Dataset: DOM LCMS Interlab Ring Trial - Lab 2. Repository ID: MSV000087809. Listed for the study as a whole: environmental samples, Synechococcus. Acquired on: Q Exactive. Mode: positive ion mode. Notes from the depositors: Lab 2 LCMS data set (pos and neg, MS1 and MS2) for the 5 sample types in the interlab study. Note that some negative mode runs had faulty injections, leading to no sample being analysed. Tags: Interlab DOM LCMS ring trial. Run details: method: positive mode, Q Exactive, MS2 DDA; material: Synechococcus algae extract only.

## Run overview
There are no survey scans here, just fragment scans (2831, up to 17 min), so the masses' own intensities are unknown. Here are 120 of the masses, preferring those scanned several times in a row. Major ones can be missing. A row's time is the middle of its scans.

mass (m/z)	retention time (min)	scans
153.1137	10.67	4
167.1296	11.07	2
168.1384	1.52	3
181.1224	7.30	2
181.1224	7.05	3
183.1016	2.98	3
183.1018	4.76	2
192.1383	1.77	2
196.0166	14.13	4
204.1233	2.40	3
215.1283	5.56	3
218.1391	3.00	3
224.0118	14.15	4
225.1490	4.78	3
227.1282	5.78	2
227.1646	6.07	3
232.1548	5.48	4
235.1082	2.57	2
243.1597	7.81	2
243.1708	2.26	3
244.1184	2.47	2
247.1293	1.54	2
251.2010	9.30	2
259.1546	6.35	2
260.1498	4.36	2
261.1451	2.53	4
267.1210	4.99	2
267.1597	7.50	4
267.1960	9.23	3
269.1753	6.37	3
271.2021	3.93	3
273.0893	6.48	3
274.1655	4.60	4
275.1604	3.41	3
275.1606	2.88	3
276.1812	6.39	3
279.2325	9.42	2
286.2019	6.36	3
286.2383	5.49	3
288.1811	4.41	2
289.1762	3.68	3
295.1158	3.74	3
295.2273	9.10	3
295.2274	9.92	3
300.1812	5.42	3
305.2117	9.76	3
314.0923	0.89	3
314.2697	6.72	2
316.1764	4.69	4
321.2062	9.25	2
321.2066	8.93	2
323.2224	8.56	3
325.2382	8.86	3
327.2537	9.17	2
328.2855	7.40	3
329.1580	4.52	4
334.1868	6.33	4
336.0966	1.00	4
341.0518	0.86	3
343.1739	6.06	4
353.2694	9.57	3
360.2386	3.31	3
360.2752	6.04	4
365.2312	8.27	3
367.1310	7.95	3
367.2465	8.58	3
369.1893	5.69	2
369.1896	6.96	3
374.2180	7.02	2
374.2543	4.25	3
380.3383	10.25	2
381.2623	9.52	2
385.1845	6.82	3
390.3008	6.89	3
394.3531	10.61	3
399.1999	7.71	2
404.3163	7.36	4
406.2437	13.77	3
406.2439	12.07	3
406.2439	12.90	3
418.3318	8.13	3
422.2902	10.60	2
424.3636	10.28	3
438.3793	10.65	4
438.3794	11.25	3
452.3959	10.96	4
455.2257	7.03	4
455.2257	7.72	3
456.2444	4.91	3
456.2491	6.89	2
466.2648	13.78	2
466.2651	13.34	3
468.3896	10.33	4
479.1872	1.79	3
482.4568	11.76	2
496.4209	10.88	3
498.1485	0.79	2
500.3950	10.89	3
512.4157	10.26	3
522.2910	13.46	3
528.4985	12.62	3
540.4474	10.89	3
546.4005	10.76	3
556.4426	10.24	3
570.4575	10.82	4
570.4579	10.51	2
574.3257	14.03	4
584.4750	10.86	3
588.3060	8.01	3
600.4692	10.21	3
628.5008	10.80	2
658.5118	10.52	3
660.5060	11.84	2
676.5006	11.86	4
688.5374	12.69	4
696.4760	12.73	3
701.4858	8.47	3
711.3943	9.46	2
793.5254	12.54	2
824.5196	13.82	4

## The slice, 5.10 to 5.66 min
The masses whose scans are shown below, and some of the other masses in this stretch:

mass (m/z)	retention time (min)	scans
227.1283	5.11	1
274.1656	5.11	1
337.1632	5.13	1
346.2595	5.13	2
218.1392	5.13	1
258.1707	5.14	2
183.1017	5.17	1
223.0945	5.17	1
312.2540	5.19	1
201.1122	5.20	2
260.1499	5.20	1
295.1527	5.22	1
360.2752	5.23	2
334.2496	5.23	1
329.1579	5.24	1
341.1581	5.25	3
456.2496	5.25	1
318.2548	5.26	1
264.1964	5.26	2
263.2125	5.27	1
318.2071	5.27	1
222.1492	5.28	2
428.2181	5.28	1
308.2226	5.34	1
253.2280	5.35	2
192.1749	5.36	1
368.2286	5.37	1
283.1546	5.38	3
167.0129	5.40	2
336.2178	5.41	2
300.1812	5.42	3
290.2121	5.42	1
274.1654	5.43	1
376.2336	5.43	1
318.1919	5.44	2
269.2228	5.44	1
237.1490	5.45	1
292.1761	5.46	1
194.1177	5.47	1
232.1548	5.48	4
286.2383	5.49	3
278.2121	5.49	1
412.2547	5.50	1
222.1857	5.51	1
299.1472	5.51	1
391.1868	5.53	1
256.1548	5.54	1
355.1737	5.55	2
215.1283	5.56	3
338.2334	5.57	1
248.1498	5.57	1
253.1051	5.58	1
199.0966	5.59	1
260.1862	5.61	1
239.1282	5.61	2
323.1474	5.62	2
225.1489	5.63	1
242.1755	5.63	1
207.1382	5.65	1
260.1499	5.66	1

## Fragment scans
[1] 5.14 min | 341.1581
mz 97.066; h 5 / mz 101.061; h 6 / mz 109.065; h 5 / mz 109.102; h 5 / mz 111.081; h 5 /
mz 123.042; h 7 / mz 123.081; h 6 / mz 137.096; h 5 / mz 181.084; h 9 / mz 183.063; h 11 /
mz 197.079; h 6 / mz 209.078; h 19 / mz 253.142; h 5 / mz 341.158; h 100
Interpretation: Best ion formula, uncertain: C15H26NaO7+. This ion alone may not settle the call.
Fragment ions:
97.066: C6H9O+
101.061: C5H9O2+
109.065: C7H9O+
109.102: C8H13+
111.081: C7H11O+
123.042: C5H8NaO2+
181.084: C8H14NaO3+
183.063: C7H12NaO4+
197.079: C8H14NaO4+
209.078: C9H14NaO4+
253.142: C12H22NaO4+ (loss of C3H4O3)
341.158: C15H26NaO7+ (precursor)

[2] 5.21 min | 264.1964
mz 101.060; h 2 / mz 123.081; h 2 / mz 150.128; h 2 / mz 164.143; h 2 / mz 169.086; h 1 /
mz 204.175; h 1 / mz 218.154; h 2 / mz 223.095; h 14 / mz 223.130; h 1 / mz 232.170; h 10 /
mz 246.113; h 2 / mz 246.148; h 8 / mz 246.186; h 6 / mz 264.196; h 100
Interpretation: Likely formula C16H25NO2 ([M+H]+, ion C16H26NO2+).
Fragment ions:
101.060: C5H9O2+
150.128: C10H16N+
164.143: C11H18N+
204.175: C14H22N+ (loss of C2H4O2)
218.154: C14H20NO+ (loss of C2H6O)
232.170: C15H22NO+ (loss of CH4O)
246.186: C16H24NO+ (loss of H2O)
264.196: C16H26NO2+ (precursor)
Candidates for C16H25NO2 [M+H]+, with the chance of each:
0.19 Fawcettimine, CC1CC2CC(=O)C3CCCN4CCCC23C4(O)C1
0.10 Lycodoline, CC1CC2CC(=O)C3CCCN4CCCC2(O)C34C1
0.05 O=C1CC2CCCC3(O)N4CCCCC23C1CCC4
0.66 other

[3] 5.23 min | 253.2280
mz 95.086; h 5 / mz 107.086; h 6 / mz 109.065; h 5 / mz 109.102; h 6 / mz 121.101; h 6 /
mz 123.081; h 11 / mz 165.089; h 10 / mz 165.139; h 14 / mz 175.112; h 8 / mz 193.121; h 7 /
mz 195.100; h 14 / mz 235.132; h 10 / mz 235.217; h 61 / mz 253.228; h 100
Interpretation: Best ion formula, uncertain: C15H29N2O+.
Fragment ions:
95.086: C7H11+
107.086: C8H11+
109.065: C7H9O+
109.102: C8H13+
165.139: C10H17N2+ (loss of C5H12O)
235.217: C15H27N2+ (loss of H2O)
253.228: C15H29N2O+ (precursor)

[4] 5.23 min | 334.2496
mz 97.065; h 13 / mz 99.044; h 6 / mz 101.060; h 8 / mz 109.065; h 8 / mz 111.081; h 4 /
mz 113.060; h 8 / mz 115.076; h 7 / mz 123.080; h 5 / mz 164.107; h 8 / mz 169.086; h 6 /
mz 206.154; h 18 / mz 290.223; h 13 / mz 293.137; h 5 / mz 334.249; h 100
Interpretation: By mass alone: 164.107 C10H14NO+, 115.076 C6H11O2+, 113.060 C6H9O2+, 111.081 C7H11O+, 109.065 C7H9O+, 101.060 C5H9O2+, 99.044 C5H7O2+, 97.065 C6H9O+. Candidate ion formulas, none certain: C19H32N3O2+, score 0.26.

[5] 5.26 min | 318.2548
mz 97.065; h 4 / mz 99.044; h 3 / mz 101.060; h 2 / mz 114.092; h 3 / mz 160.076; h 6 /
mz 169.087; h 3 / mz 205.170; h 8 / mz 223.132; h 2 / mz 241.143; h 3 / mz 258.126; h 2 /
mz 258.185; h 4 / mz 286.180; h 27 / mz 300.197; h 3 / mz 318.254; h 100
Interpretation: By mass alone: 114.092 C6H12NO+, 101.060 C5H9O2+, 99.044 C5H7O2+, 97.065 C6H9O+.

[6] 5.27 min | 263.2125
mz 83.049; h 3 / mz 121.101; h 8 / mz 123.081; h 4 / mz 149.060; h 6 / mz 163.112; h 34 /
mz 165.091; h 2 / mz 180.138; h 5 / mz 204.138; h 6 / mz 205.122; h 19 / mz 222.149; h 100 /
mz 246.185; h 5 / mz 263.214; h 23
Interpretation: By mass alone: 163.112 C11H15O+.

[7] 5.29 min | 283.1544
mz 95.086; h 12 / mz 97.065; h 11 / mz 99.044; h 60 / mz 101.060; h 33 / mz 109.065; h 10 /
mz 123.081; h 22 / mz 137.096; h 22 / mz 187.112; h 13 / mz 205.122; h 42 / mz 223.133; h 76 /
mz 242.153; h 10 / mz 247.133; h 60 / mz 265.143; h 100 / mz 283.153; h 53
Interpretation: The ion is C15H23O5+.
Fragment ions:
95.086: C7H11+
97.065: C6H9O+
99.044: C5H7O2+
101.060: C5H9O2+
109.065: C7H9O+
187.112: C13H15O+
205.122: C13H17O2+ (loss of C2H6O3)
223.133: C13H19O3+ (loss of C2H4O2)
247.133: C15H19O3+ (loss of 2 H2O)
265.143: C15H21O4+ (loss of H2O)
283.153: C15H23O5+ (precursor)

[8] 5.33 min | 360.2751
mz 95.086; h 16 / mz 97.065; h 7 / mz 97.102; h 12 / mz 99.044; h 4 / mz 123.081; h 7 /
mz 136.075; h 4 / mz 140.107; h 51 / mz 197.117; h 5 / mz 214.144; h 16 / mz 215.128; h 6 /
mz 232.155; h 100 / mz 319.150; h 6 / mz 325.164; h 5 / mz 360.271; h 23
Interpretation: Likely formula C19H37NO5 ([M+H]+, ion C19H38NO5+).
Fragment ions:
95.086: C7H11+
97.065: C6H9O+
97.102: C7H13+
136.075: C8H10NO+
140.107: C8H14NO+
197.117: C11H17O3+
214.144: C11H20NO3+
215.128: C11H19O4+
232.155: C11H22NO4+
360.271: C19H38NO5+ (precursor)

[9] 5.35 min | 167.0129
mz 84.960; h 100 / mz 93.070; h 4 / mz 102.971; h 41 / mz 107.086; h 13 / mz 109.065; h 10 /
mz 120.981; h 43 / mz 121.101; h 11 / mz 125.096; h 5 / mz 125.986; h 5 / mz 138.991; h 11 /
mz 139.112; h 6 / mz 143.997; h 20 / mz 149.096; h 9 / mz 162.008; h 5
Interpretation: Reads as inorganic or metal-containing ion.

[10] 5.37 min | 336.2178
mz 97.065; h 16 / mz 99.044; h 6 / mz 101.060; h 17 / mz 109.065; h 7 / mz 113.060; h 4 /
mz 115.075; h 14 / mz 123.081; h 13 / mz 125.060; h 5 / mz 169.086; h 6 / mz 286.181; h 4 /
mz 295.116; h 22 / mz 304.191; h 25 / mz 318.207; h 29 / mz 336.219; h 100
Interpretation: Likely formula C19H29NO4 ([M+H]+, ion C19H30NO4+).
Fragment ions:
97.065: C6H9O+
99.044: C5H7O2+
101.060: C5H9O2+
109.065: C7H9O+
113.060: C6H9O2+
115.075: C6H11O2+
125.060: C7H9O2+
169.086: C9H13O3+
286.181: C18H24NO2+
304.191: C18H26NO3+ (loss of CH4O)
318.207: C19H28NO3+ (loss of H2O)
336.219: C19H30NO4+ (precursor)

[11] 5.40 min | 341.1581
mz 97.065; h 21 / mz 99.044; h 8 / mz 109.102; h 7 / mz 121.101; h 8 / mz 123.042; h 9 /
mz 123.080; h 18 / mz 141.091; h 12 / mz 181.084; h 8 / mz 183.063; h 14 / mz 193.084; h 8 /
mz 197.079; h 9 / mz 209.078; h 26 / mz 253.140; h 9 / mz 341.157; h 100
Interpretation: Likely formula C15H26O7 ([M+Na]+, ion C15H26NaO7+).
Fragment ions:
97.065: C6H9O+
99.044: C5H7O2+
109.102: C8H13+
123.042: C5H8NaO2+
141.091: C8H13O2+
181.084: C8H14NaO3+
183.063: C7H12NaO4+
193.084: C9H14NaO3+
197.079: C8H14NaO4+
209.078: C9H14NaO4+
253.140: C12H22NaO4+ (loss of C3H4O3)
341.157: C15H26NaO7+ (precursor)

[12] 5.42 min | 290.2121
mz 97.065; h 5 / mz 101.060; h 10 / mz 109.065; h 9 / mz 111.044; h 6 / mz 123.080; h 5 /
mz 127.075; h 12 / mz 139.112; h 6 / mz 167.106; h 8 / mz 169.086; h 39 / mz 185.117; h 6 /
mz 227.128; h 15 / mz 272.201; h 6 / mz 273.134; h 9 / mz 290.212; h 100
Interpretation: Best ion formula, uncertain: C18H28NO2+.

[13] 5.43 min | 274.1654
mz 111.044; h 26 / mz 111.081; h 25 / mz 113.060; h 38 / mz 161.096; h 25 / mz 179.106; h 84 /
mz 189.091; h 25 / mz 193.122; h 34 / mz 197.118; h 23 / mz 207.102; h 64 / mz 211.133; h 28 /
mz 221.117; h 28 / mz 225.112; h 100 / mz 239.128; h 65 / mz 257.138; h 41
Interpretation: The ion is C13H24NO5+.
Fragment ions:
111.044: C6H7O2+
111.081: C7H11O+
113.060: C6H9O2+
161.096: C11H13O+
179.106: C11H15O2+
189.091: C12H13O2+
193.122: C12H17O2+
197.118: C11H17O3+ (loss of C2H7NO2)
207.102: C12H15O3+
211.133: C12H19O3+ (loss of CH5NO2)
221.117: C13H17O3+ (loss of 2 H2O + NH3)
225.112: C12H17O4+
239.128: C13H19O4+ (loss of H2O + NH3)
257.138: C13H21O5+ (loss of NH3)

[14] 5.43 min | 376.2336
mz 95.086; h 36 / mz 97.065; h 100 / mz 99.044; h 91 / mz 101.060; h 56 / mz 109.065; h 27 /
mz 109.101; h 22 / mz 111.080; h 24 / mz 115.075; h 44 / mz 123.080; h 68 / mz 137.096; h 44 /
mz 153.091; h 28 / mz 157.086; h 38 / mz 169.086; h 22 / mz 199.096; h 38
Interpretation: Likely formula C18H30O7 ([M+NH4]+, ion C18H34NO7+).
Fragment ions:
95.086: C7H11+
97.065: C6H9O+
99.044: C5H7O2+
101.060: C5H9O2+
109.065: C7H9O+
109.101: C8H13+
111.080: C7H11O+
115.075: C6H11O2+
153.091: C9H13O2+
157.086: C8H13O3+
169.086: C9H13O3+
199.096: C10H15O4+

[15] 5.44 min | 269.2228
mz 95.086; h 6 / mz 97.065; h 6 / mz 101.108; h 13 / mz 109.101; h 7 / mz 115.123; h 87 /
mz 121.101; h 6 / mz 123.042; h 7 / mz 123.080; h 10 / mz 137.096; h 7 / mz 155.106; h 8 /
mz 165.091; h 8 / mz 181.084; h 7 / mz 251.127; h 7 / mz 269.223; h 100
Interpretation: By mass alone: 115.123 C6H15N2+, 109.101 C8H13+, 101.108 C5H13N2+, 97.065 C6H9O+, 95.086 C7H11+. Candidate ion formulas, none certain: C15H29N2O2+, score 0.30.

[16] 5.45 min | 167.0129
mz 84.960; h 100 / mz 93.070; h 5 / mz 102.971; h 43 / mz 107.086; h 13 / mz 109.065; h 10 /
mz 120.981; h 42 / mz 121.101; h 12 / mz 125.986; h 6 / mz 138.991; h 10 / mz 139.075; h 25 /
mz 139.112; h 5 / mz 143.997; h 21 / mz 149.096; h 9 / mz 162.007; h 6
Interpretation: Reads as inorganic or metal-containing ion. A better scan would help confirm this.

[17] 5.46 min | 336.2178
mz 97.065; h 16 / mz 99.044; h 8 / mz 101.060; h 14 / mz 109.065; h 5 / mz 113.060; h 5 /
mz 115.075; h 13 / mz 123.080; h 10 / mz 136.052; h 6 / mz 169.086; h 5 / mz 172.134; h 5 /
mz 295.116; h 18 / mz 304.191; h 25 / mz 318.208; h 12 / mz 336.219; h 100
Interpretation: Likely formula C19H29NO4 ([M+H]+, ion C19H30NO4+).
Fragment ions:
97.065: C6H9O+
99.044: C5H7O2+
101.060: C5H9O2+
109.065: C7H9O+
113.060: C6H9O2+
115.075: C6H11O2+
136.052: C8H8O2+•
169.086: C9H13O3+
172.134: C9H18NO2+
304.191: C18H26NO3+ (loss of CH4O)
336.219: C19H30NO4+ (precursor)

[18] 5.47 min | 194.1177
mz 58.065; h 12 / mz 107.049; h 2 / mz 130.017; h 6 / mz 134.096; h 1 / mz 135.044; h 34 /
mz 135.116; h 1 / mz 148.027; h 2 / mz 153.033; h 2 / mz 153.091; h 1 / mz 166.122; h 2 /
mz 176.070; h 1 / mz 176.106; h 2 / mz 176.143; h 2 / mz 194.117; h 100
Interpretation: [M]+ of C11H16NO2; a weak lead is (4-carboxyphenyl)methyl-trimethylazanium, C[N+](C)(C)Cc1ccc(C(=O)O)cc1 or something close to it.
Fragment ions:
58.065: C3H8N+
107.049: C7H7O+ (loss of C4H9NO)
135.044: C8H7O2+ (loss of C3H9N)
166.122: C10H16NO+ (loss of CO)
194.117: C11H16NO2+ (precursor)
Candidates for C11H16NO2 [M]+, with the chance of each:
0.34 (4-carboxyphenyl)methyl-trimethylazanium, C[N+](C)(C)Cc1ccc(C(=O)O)cc1
0.06 (3-carboxyphenyl)methyl-trimethylazanium, C[N+](C)(C)Cc1cccc(C(=O)O)c1
0.60 other

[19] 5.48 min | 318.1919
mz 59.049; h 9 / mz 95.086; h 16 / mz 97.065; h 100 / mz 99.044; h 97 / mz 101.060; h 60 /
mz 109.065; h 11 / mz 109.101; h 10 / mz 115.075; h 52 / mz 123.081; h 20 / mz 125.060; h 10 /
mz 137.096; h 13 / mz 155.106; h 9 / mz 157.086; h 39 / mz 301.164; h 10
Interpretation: The ion is C15H28NO6+.
Fragment ions:
59.049: C3H7O+
95.086: C7H11+
97.065: C6H9O+
99.044: C5H7O2+
101.060: C5H9O2+
109.065: C7H9O+
109.101: C8H13+
115.075: C6H11O2+
125.060: C7H9O2+
155.106: C9H15O2+
157.086: C8H13O3+
301.164: C15H25O6+ (loss of NH3)

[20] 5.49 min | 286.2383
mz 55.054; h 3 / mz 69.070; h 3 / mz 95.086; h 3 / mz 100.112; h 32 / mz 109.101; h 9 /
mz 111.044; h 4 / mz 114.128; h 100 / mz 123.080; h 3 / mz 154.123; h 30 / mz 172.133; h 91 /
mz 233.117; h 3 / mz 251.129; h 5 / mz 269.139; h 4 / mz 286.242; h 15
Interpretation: Likely formula C16H31NO3 ([M+H]+, ion C16H32NO3+).
Fragment ions:
100.112: C6H14N+
109.101: C8H13+
114.128: C7H16N+
154.123: C9H16NO+
172.133: C9H18NO2+

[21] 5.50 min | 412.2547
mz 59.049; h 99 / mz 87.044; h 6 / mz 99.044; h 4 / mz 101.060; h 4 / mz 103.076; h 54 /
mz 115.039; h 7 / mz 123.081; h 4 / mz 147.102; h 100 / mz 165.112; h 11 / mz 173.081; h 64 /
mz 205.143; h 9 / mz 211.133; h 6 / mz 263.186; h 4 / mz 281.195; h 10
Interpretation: Best ion formula, uncertain: C18H38NO9+.
Fragment ions:
59.049: C3H7O+
87.044: C4H7O2+
99.044: C5H7O2+
101.060: C5H9O2+
103.076: C5H11O2+
115.039: C5H7O3+
147.102: C7H15O3+
165.112: C7H17O4+
173.081: C8H13O4+
205.143: C10H21O4+
211.133: C12H19O3+
281.195: C13H29O6+

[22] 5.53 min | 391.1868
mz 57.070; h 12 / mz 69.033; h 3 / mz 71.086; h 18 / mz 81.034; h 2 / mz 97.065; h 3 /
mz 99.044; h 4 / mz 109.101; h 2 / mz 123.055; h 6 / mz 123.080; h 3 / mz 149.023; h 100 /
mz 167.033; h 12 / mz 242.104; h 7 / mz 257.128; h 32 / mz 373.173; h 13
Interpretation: Candidate ion formulas, none certain: C20H27N2O6+, score 0.86. If right, neutral C20H26N2O6, [M+H]+. Assuming C20H27N2O6+: peaks explained: 257.128 C15H17N2O2+, 167.033 C8H7O4+, 149.023 C8H5O3+, 123.055 C6H7N2O+, 71.086 C5H11+, 57.070 C4H9+.

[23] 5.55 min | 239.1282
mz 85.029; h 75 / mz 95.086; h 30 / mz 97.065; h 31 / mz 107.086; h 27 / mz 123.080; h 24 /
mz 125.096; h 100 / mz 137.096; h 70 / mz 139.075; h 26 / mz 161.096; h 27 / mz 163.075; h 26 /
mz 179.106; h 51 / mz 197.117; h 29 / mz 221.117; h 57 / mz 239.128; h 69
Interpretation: The ion is C13H19O4+.
Fragment ions:
85.029: C4H5O2+
95.086: C7H11+
97.065: C6H9O+
107.086: C8H11+
139.075: C8H11O2+
161.096: C11H13O+ (loss of C2H6O3)
163.075: C10H11O2+ (loss of C3H8O2)
179.106: C11H15O2+ (loss of C2H4O2)
197.117: C11H17O3+ (loss of C2H2O)
221.117: C13H17O3+ (loss of H2O)
239.128: C13H19O4+ (precursor)

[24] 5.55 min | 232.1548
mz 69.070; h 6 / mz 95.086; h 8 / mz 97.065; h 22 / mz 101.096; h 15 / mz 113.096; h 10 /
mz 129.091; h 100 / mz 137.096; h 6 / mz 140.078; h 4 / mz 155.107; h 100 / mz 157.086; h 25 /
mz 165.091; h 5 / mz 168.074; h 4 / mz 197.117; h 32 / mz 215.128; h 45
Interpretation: The ion is C11H22NO4+.
Fragment ions:
69.070: C5H9+
95.086: C7H11+
97.065: C6H9O+
101.096: C6H13O+
113.096: C7H13O+
129.091: C7H13O2+
155.107: C9H15O2+ (loss of C2H7NO2)
157.086: C8H13O3+ (loss of C3H9NO)
165.091: C10H13O2+
197.117: C11H17O3+ (loss of H2O + NH3)
215.128: C11H19O4+ (loss of NH3)

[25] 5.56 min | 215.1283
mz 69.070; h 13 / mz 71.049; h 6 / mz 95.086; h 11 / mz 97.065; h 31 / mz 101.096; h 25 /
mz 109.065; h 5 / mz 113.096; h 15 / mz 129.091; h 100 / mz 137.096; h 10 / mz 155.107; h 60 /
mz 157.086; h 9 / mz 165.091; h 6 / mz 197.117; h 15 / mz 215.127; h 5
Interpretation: The ion is C11H19O4+.
Fragment ions:
69.070: C5H9+
71.049: C4H7O+
95.086: C7H11+
97.065: C6H9O+
101.096: C6H13O+
109.065: C7H9O+
113.096: C7H13O+
129.091: C7H13O2+ (loss of C4H6O2)
155.107: C9H15O2+ (loss of C2H4O2)
157.086: C8H13O3+ (loss of C3H6O)
165.091: C10H13O2+
197.117: C11H17O3+ (loss of H2O)
215.127: C11H19O4+ (precursor)

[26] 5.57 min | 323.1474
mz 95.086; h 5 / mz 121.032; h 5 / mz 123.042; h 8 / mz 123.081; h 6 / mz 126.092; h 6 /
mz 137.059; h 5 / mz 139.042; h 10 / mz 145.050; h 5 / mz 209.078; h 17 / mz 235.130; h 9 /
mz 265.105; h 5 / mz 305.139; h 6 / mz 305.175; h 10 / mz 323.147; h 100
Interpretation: By mass alone: 126.092 C7H12NO+, 95.086 C7H11+.

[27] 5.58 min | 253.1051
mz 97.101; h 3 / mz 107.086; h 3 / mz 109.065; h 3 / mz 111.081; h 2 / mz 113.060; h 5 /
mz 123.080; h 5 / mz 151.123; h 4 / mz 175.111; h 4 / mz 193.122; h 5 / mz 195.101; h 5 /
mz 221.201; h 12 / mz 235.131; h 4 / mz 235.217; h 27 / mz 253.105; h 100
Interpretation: The ion is C11H18NaO5+. This ion alone may not settle the call.

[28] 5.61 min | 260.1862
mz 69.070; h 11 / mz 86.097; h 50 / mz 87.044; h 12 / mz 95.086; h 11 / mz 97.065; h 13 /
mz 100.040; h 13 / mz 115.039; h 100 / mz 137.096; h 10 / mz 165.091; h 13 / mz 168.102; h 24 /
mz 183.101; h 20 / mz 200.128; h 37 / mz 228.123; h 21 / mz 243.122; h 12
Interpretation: Best ion formula, uncertain: C13H26NO4+.
Fragment ions:
69.070: C5H9+
86.097: C5H12N+
87.044: C4H7O2+
95.086: C7H11+
97.065: C6H9O+
100.040: C4H6NO2+
115.039: C5H7O3+
165.091: C10H13O2+
183.101: C10H15O3+
200.128: C10H18NO3+ (loss of C3H8O)

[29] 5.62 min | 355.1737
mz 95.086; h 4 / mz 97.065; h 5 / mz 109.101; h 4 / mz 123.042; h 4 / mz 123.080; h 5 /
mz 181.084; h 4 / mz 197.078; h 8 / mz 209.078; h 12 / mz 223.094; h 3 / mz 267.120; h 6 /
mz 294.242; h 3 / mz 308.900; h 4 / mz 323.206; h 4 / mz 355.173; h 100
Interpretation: Best ion formula, uncertain: C16H28NaO7+. A better scan would help confirm this.
Fragment ions:
95.086: C7H11+
97.065: C6H9O+
109.101: C8H13+
123.042: C5H8NaO2+
181.084: C8H14NaO3+
197.078: C8H14NaO4+
209.078: C9H14NaO4+
223.094: C10H16NaO4+
267.120: C12H20NaO5+ (loss of C4H8O2)
355.173: C16H28NaO7+ (precursor)

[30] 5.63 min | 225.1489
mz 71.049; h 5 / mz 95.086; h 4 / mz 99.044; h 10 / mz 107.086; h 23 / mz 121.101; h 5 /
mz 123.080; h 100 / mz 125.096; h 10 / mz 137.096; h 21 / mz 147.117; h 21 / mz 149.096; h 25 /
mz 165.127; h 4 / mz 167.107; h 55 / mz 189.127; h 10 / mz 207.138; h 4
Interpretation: The ion is C13H21O3+.
Fragment ions:
71.049: C4H7O+
95.086: C7H11+
99.044: C5H7O2+
107.086: C8H11+
147.117: C11H15+ (loss of C2H6O3)
149.096: C10H13O+ (loss of C3H8O2)
167.107: C10H15O2+ (loss of C3H6O)
189.127: C13H17O+ (loss of 2 H2O)

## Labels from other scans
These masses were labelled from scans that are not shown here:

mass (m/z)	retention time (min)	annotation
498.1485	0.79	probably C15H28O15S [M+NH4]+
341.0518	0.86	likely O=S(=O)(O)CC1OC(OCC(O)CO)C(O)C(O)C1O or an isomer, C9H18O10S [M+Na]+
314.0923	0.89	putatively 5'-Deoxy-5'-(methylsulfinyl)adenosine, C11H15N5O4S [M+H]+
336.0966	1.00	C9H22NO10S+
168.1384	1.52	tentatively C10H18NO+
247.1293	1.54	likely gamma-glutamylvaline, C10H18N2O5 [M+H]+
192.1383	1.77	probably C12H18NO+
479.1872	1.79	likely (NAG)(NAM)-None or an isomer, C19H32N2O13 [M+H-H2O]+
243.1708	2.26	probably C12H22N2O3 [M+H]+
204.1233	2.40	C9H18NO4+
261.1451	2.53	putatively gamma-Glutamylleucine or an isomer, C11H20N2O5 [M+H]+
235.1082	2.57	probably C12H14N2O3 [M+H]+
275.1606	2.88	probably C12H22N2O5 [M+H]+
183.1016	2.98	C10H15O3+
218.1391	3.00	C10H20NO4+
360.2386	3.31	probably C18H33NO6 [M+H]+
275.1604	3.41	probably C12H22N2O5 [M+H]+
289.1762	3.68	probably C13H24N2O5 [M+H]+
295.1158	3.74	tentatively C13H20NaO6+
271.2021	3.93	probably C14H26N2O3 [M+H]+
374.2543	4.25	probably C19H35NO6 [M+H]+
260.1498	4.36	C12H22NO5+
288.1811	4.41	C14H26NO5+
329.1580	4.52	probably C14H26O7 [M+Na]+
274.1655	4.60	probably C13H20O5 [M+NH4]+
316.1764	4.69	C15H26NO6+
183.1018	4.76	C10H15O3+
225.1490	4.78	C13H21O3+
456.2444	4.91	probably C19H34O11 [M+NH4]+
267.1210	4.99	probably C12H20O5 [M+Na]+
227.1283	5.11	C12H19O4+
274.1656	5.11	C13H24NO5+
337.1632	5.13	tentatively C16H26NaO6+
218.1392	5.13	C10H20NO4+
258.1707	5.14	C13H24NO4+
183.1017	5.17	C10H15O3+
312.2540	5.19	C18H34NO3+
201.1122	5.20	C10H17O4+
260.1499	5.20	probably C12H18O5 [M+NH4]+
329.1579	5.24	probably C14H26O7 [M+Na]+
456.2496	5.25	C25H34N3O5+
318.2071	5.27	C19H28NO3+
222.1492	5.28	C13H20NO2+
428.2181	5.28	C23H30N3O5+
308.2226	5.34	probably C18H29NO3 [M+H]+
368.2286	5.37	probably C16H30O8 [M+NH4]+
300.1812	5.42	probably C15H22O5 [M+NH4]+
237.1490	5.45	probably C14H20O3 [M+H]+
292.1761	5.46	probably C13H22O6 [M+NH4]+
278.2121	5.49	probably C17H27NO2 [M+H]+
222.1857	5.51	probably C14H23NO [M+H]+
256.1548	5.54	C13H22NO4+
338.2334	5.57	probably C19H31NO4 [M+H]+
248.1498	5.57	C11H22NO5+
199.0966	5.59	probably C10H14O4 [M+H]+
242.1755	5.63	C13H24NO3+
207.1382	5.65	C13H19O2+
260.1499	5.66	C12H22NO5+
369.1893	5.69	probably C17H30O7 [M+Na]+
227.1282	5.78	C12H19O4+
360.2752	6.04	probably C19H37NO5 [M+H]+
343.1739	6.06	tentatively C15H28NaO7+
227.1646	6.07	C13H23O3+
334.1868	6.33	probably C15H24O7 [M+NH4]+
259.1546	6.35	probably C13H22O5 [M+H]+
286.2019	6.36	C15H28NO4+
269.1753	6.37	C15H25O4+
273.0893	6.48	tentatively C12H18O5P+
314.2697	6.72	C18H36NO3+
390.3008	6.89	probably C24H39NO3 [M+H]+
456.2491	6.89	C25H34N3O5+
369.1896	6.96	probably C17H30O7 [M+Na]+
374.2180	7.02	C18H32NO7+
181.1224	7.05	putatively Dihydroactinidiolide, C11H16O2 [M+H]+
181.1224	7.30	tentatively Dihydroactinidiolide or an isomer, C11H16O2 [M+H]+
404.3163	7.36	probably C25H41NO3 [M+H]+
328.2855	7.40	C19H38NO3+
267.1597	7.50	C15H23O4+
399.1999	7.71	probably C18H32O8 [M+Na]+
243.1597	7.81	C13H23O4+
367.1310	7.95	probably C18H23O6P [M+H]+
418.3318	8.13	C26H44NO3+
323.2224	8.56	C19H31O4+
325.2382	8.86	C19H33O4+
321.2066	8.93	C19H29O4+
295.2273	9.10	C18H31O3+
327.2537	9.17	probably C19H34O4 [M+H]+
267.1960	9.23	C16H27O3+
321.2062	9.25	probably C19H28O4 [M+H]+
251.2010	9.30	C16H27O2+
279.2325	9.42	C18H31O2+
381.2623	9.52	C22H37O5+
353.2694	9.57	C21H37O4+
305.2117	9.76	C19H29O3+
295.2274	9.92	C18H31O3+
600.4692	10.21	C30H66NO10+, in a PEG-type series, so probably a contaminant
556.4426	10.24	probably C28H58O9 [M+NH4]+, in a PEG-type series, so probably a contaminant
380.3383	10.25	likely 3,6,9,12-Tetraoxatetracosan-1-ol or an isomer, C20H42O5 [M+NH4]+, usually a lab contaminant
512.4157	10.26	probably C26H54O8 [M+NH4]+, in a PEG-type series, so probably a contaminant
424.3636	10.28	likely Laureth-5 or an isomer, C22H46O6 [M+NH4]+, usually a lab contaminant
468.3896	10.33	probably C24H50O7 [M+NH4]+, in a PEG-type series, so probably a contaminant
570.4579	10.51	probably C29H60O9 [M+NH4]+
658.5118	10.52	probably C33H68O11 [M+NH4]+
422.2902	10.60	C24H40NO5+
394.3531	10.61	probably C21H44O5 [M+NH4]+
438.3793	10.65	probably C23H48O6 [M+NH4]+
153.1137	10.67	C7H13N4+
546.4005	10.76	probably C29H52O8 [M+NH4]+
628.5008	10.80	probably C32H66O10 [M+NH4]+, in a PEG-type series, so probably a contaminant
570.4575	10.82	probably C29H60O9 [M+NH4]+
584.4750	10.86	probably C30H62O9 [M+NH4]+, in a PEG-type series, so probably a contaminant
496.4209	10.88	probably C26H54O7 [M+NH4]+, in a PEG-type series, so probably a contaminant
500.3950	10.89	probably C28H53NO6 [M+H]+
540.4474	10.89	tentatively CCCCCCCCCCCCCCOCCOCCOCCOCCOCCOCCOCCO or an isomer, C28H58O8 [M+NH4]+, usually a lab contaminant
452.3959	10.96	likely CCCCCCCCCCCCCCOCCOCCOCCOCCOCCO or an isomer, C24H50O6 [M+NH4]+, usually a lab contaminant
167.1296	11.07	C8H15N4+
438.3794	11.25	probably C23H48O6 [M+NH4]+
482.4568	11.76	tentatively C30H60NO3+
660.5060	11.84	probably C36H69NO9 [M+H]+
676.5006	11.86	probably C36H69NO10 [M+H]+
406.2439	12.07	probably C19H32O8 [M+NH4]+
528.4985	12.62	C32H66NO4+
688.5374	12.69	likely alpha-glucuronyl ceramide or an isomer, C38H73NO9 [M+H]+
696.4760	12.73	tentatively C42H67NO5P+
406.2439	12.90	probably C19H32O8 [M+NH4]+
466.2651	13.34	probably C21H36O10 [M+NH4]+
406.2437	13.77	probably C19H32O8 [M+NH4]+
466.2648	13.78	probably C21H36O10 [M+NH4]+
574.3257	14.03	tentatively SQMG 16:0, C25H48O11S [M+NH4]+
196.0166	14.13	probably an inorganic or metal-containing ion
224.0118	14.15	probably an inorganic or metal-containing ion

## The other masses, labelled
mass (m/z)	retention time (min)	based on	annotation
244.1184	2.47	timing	probably [M+H-NH3]+ of the molecule that gives 261.1451 (putatively gamma-Glutamylleucine or an isomer)
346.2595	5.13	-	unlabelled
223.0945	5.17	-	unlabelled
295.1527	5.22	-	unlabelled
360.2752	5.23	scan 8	probably C19H37NO5 [M+H]+
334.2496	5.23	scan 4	unlabelled
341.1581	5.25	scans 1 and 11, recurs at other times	probably C15H26O7 [M+Na]+ (perhaps background, or a peak's tail)
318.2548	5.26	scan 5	unlabelled
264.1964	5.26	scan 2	probably C16H25NO2 [M+H]+
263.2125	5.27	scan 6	unlabelled
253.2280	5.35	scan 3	tentatively C15H29N2O+
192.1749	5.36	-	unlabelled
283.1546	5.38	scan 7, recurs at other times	C15H23O5+ (perhaps background, or a peak's tail)
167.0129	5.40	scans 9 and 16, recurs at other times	probably an inorganic or metal-containing ion (perhaps background, or a peak's tail)
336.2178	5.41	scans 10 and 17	probably C19H29NO4 [M+H]+
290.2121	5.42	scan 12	tentatively C18H28NO2+
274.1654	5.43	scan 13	C13H24NO5+
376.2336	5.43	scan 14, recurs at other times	probably C18H30O7 [M+NH4]+ (perhaps background, or a peak's tail)
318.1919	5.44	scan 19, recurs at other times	C15H28NO6+ (perhaps background, or a peak's tail)
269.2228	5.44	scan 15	unlabelled
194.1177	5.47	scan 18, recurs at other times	tentatively (4-carboxyphenyl)methyl-trimethylazanium or an isomer, C11H16NO2 [M]+, usually a lab contaminant (perhaps background, or a peak's tail)
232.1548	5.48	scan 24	C11H22NO4+
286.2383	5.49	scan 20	probably C16H31NO3 [M+H]+
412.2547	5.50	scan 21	tentatively C18H38NO9+
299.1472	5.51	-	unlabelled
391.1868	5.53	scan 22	unlabelled
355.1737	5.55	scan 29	tentatively C16H28NaO7+
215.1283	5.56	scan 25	C11H19O4+
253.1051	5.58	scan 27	probably C11H18NaO5+
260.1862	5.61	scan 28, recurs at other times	tentatively C13H26NO4+ (perhaps background, or a peak's tail)
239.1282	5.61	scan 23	C13H19O4+
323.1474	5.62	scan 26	unlabelled
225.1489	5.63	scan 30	C13H21O3+
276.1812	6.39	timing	probably [M+NH4]+ of the molecule that gives 259.1546 (C13H22O5)
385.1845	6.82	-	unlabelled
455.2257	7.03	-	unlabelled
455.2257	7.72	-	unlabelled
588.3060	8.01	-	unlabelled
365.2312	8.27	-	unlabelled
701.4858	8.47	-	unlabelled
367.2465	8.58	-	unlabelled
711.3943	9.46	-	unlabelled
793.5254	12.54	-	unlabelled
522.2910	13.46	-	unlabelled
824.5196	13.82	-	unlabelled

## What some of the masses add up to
- At 2.53 min, 2 masses probably come from one molecule, putatively gamma-Glutamylleucine or an isomer (C11H20N2O5): 261.1451 [M+H]+ and 244.1184 [M+H-NH3]+.
- At 6.35 min, 2 masses probably come from one molecule, C13H22O5: 259.1546 [M+H]+ and 276.1812 [M+NH4]+.